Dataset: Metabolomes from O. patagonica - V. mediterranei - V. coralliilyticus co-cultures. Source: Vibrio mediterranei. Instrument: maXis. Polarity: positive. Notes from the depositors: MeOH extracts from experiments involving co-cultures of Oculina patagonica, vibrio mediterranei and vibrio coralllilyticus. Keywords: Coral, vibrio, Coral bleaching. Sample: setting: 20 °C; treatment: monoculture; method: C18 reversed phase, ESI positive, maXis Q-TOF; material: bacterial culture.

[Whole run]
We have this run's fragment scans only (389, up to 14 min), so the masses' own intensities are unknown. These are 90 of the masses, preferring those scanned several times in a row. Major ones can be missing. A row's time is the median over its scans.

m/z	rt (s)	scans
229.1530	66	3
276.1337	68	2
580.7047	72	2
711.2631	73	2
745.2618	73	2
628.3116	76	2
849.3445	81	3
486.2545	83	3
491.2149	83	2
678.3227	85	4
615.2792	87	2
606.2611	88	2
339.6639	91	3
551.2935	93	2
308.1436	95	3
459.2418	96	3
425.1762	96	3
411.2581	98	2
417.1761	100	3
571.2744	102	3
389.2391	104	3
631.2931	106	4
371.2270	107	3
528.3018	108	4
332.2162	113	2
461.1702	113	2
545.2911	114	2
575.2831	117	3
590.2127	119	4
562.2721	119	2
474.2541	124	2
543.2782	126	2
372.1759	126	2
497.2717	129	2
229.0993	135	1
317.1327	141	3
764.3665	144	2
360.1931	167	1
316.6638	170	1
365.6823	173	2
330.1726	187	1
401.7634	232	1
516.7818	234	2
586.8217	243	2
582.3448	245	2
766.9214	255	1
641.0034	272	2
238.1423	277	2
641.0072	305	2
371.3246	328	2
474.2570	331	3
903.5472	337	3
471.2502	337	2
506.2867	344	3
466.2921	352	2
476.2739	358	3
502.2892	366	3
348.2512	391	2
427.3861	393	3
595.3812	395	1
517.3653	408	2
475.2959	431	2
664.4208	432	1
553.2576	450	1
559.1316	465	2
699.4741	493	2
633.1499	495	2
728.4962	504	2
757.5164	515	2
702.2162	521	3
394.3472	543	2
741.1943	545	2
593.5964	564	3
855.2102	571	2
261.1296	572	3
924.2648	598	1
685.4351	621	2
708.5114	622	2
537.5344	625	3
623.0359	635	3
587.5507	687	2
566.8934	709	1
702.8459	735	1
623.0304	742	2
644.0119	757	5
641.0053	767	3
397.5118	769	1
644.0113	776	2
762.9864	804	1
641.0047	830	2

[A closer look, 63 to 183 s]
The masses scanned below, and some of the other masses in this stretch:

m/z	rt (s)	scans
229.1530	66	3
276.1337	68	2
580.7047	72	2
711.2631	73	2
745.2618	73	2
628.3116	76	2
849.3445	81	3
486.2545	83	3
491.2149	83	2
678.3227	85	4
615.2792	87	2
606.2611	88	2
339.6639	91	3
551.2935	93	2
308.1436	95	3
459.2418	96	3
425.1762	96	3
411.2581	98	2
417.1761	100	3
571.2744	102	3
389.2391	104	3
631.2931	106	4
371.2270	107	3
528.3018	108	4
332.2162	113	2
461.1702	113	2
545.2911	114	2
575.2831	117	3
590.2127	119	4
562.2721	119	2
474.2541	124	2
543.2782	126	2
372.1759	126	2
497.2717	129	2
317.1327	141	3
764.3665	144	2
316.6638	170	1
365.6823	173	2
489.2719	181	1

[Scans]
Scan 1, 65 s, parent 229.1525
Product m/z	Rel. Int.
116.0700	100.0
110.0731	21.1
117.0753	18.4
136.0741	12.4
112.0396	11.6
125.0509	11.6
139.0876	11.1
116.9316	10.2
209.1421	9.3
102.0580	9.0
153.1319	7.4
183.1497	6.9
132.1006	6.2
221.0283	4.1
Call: Ion C11H21N2O3+, likely [M+H]+ of C11H20N2O3; structure open. A better scan would help confirm this.

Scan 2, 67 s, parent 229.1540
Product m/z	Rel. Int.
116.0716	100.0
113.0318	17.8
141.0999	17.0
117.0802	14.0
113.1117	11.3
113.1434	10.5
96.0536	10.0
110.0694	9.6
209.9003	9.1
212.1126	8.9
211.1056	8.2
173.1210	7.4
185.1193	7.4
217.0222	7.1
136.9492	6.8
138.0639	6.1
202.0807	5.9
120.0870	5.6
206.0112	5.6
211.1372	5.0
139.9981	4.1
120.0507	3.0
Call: Ion C11H21N2O3+, likely [M+H]+ of C11H20N2O3; structure open. A better scan would help confirm this.

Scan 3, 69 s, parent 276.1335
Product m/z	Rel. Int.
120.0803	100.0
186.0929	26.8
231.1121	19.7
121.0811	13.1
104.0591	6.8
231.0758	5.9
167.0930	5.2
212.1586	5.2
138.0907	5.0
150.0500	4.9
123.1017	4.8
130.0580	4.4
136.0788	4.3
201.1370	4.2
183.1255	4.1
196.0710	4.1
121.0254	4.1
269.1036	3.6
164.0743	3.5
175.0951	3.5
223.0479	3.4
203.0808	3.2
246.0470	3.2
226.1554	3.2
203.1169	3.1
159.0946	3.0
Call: Neutral losses: CH3NO to 231.1121. Ion C14H18N3O3+, likely [M+H]+ of C14H17N3O3; structure open. A better scan would help confirm this.

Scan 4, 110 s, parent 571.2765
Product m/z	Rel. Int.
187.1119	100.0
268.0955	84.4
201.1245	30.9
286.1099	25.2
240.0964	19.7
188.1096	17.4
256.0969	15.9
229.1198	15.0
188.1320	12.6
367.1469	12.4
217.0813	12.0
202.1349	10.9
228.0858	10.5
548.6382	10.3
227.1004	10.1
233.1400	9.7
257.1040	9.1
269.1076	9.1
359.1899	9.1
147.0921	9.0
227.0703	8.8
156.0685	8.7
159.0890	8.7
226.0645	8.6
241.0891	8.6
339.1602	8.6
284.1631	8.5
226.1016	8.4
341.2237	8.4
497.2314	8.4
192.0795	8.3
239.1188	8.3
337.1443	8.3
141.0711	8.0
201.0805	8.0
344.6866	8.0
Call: Best ion formula, uncertain: C24H39N6O10+. A better scan would help confirm this.

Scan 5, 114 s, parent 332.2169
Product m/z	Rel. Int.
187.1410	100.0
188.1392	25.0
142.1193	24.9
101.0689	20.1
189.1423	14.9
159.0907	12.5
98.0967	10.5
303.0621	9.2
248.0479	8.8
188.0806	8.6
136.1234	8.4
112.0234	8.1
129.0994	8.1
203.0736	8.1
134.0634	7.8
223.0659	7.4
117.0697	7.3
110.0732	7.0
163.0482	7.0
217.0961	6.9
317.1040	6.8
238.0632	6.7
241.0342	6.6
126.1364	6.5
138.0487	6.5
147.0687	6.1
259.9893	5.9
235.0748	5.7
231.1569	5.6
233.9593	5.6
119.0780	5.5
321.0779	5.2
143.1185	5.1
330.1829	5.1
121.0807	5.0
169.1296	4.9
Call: By mass alone: 117.0697 C9H9+, 98.0967 C6H12N+.

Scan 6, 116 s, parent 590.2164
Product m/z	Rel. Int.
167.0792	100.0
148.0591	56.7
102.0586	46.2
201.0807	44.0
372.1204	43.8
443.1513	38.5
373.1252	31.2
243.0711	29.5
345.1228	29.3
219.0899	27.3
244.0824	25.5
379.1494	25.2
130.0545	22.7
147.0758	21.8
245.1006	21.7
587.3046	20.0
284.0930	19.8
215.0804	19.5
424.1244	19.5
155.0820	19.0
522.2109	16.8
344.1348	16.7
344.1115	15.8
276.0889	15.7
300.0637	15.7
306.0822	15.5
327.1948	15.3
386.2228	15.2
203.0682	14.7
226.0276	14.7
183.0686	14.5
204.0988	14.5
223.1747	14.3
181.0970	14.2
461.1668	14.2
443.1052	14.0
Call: Ion C23H36N5O11S+, likely [M+H]+ of C23H35N5O11S; structure open. A better scan would help confirm this.
Ranked candidates for C23H35N5O11S [M+H]+:
- CSCCC(NC(=O)C1CCC(=O)N1)C(=O)NC(CCC(=O)O)C(=O)NC(C)C(=O)NC(CCC(=O)O)C(=O)O (in silico) 0.16
- none of these 0.84

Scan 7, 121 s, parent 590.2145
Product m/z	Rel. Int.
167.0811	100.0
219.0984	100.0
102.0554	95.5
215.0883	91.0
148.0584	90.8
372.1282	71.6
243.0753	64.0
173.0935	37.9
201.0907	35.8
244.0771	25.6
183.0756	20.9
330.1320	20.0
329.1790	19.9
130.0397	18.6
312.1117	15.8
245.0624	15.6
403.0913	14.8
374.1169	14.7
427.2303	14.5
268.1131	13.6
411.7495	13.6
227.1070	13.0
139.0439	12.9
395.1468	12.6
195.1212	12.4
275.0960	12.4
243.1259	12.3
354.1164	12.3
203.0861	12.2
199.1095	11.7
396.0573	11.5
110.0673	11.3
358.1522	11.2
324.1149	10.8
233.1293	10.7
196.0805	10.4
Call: Ion C23H36N5O11S+, likely [M+H]+ of C23H35N5O11S; structure open. Class: Polypeptides. A better scan would help confirm this.
Ranked candidates for C23H35N5O11S [M+H]+:
- CSCCC(NC(=O)C1CCC(=O)N1)C(=O)NC(CCC(=O)O)C(=O)NC(C)C(=O)NC(CCC(=O)O)C(=O)O (in silico) 0.18
- none of these 0.82

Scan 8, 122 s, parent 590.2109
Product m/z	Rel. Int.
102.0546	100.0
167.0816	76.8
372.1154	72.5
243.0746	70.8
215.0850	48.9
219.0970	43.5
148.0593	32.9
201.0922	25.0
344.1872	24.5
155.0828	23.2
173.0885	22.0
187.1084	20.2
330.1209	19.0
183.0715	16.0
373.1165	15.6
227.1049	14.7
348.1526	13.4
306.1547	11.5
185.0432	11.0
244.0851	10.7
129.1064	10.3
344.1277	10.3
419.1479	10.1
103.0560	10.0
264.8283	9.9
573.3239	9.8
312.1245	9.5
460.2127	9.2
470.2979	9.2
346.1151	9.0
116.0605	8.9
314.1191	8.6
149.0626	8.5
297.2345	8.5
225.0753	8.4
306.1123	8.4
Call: Ion C23H36N5O11S+, likely [M+H]+ of C23H35N5O11S; structure open. Class: Polypeptides. A better scan would help confirm this.
Ranked candidates for C23H35N5O11S [M+H]+:
- CSCCC(NC(=O)C1CCC(=O)N1)C(=O)NC(CCC(=O)O)C(=O)NC(C)C(=O)NC(CCC(=O)O)C(=O)O (in silico) 0.21
- none of these 0.79

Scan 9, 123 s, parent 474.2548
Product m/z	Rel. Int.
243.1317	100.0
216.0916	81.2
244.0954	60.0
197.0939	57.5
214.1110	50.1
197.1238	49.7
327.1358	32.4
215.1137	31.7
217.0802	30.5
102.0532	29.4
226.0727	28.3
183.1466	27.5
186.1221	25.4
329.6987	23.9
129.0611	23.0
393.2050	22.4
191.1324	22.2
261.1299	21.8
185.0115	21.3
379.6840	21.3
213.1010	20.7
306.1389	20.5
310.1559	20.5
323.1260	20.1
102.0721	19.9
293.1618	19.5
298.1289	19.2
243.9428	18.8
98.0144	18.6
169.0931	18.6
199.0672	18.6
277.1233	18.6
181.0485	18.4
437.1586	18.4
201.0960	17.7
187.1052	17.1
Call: Ion C20H36N5O8+, likely [M+H]+ of C20H35N5O8; structure open. A better scan would help confirm this.
Ranked candidates for C20H35N5O8 [M+H]+:
- CC(C)CC(NC(=O)C(CCC(=O)O)NC(=O)C(CC(N)=O)NC(=O)C(N)C(C)C)C(=O)O (in silico) 0.10
- CCC(C)C(NC(=O)C(CCC(=O)O)NC(=O)C(CC(N)=O)NC(=O)C(N)C(C)C)C(=O)O (in silico) 0.04
- none of these 0.86

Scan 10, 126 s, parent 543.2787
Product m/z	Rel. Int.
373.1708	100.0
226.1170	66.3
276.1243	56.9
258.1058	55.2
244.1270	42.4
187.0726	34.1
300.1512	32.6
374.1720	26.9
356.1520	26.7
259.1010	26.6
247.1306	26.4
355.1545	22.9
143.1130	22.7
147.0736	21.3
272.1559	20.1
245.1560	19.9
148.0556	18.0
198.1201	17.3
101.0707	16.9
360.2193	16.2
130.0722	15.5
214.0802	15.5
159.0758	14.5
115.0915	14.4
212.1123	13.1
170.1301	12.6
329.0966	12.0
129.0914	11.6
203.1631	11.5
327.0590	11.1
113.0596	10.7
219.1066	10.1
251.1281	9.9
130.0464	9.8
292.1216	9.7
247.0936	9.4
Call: Ion C23H39N6O9+, likely [M+H]+ of C23H38N6O9; structure open. A better scan would help confirm this.

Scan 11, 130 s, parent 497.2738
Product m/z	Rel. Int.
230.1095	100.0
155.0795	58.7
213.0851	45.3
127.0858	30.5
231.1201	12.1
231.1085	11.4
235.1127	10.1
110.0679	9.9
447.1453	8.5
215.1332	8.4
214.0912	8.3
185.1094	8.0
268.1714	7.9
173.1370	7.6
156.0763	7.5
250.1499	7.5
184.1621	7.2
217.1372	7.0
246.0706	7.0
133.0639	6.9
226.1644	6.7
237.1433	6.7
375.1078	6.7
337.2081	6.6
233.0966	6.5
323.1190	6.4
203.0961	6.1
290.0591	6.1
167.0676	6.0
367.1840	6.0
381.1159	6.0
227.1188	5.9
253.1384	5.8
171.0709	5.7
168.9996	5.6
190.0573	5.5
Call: Best ion formula, uncertain: C22H37N6O7+.
Ranked candidates for C22H36N6O7 [M+H]+:
- CCC(C)C(NC(=O)C1CCCN1C(=O)CN)C(=O)N1CCCC1C(=O)NC(CC(N)=O)C(=O)O 0.29
- CCC(C)C(NC(=O)CNC(=O)C1CCCN1)C(=O)N1CCCC1C(=O)NC(CC(N)=O)C(=O)O (in silico) 0.04
- none of these 0.67

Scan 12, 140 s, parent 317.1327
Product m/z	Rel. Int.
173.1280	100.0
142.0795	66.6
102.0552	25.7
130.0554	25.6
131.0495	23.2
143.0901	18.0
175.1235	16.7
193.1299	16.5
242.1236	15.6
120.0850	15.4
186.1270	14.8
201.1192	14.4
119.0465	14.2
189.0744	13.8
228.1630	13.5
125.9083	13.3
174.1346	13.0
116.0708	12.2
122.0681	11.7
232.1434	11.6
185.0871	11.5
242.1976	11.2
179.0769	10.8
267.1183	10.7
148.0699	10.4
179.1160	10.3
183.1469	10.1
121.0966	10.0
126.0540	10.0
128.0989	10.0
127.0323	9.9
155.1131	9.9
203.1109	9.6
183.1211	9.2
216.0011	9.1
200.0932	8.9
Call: By mass alone: 121.0966 C4H13N2O2+, 116.0708 C5H10NO2+, 102.0552 C4H8NO2+.

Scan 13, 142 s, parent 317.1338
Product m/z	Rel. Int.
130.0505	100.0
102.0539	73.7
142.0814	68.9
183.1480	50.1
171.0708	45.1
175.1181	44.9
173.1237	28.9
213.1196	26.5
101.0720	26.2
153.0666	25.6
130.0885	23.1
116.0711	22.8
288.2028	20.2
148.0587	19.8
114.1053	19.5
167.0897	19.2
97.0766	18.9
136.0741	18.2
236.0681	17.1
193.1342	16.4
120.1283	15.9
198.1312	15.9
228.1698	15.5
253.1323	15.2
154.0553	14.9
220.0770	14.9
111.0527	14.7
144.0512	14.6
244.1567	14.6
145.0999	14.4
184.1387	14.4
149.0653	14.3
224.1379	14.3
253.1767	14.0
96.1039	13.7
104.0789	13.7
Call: Best ion formula, uncertain: C13H21N2O7+. This spectrum alone may not be enough to confirm it.

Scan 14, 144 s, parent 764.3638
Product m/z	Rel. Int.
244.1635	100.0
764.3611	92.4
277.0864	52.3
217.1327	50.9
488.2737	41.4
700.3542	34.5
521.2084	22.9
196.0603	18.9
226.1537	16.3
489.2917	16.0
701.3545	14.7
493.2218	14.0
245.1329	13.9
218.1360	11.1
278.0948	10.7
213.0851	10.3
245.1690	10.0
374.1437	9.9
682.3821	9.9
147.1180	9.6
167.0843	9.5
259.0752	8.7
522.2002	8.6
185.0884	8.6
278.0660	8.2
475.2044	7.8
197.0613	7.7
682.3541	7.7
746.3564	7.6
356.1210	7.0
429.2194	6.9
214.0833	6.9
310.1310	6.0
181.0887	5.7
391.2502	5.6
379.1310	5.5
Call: Ion C35H54N7O10S+, likely [M+H]+ of C35H53N7O10S; structure open. A better scan would help confirm this.

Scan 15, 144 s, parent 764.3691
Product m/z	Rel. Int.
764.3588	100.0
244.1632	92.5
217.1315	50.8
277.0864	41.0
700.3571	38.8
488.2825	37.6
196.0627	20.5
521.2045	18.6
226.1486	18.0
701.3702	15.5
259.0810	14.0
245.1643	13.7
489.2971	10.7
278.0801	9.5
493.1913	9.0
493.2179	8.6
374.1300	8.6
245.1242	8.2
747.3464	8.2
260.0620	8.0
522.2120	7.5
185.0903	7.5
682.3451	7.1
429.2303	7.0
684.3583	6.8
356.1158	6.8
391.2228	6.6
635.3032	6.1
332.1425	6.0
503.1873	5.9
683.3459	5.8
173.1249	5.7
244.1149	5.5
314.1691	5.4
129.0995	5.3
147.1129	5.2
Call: Neutral losses: CH2O2 + H2O to 700.3571. Best ion formula, uncertain: C35H54N7O10S+. A better scan would help confirm this.

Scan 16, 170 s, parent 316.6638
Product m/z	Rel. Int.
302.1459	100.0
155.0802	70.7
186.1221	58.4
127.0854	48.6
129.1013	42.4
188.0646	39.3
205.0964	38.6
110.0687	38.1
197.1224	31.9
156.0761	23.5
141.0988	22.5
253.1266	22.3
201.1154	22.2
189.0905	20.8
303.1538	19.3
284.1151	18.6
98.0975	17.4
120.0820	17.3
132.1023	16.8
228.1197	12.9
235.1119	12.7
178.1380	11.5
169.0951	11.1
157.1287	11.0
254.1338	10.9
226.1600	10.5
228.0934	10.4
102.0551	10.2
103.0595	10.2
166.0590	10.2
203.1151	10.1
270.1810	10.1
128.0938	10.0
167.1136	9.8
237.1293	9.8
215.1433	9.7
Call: By mass alone: 102.0551 C4H8NO2+, 98.0975 C6H12N+.

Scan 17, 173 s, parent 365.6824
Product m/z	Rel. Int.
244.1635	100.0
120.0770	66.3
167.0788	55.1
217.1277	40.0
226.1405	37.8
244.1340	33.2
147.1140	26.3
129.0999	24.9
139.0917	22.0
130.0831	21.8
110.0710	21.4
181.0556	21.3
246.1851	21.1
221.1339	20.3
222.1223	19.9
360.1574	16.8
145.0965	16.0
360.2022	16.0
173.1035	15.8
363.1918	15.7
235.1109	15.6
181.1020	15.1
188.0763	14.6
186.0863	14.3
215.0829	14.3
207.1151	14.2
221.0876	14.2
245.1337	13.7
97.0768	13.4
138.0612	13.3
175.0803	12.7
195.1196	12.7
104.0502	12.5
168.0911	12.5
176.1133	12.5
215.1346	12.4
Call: By mass alone: 145.0965 C6H13N2O2+, 104.0502 C7H6N+, 97.0768 C5H9N2+.

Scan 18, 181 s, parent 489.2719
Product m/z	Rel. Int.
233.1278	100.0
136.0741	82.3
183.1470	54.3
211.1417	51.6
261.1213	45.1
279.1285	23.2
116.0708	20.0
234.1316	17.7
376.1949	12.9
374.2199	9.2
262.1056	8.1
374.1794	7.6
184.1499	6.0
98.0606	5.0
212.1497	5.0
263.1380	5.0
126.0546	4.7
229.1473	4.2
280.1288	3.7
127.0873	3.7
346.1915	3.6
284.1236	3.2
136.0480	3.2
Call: Tentatively CC(C)CC(N)C(=O)N1CCCC1C(=O)NC(Cc1ccc(O)cc1)C(=O)N1CCCC1C(=O)O or a related isomer (C25H36N4O6, [M+H]+). Class: Polypeptides.
Ranked candidates for C25H36N4O6 [M+H]+:
- CC(C)CC(N)C(=O)N1CCCC1C(=O)NC(Cc1ccc(O)cc1)C(=O)N1CCCC1C(=O)O 0.34
- CCC(C)C(N)C(=O)N1CCCC1C(=O)NC(Cc1ccc(O)cc1)C(=O)N1CCCC1C(=O)O (in silico) 0.06
- none of these 0.60

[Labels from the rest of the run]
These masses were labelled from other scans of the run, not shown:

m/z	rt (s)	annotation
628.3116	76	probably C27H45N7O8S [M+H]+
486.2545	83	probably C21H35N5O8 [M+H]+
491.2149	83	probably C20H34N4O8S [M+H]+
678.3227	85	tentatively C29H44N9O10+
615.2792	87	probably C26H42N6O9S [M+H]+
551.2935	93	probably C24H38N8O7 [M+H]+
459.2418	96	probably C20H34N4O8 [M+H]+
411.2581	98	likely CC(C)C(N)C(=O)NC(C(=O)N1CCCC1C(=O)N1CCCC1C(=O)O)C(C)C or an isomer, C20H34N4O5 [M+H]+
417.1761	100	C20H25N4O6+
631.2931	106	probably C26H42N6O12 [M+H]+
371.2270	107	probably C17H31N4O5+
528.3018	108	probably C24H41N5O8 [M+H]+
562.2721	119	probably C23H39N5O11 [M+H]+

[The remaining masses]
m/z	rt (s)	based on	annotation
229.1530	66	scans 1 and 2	probably C11H20N2O3 [M+H]+
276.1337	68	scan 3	probably C14H17N3O3 [M+H]+
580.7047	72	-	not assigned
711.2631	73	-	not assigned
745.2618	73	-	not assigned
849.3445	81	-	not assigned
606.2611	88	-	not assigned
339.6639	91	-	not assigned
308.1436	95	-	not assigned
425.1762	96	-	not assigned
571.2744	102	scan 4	tentatively C24H39N6O10+
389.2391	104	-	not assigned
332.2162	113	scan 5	not assigned
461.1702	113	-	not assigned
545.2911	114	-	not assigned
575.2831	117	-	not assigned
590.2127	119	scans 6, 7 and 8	probably C23H35N5O11S [M+H]+
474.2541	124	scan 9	probably C20H35N5O8 [M+H]+
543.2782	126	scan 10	probably C23H38N6O9 [M+H]+
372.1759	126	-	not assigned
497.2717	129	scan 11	tentatively C22H37N6O7+
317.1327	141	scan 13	tentatively C13H21N2O7+
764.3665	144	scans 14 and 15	probably C35H53N7O10S [M+H]+
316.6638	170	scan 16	not assigned
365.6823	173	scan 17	not assigned
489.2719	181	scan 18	tentatively CC(C)CC(N)C(=O)N1CCCC1C(=O)NC(Cc1ccc(O)cc1)C(=O)N1CCCC1C(=O)O or an isomer, C25H36N4O6 [M+H]+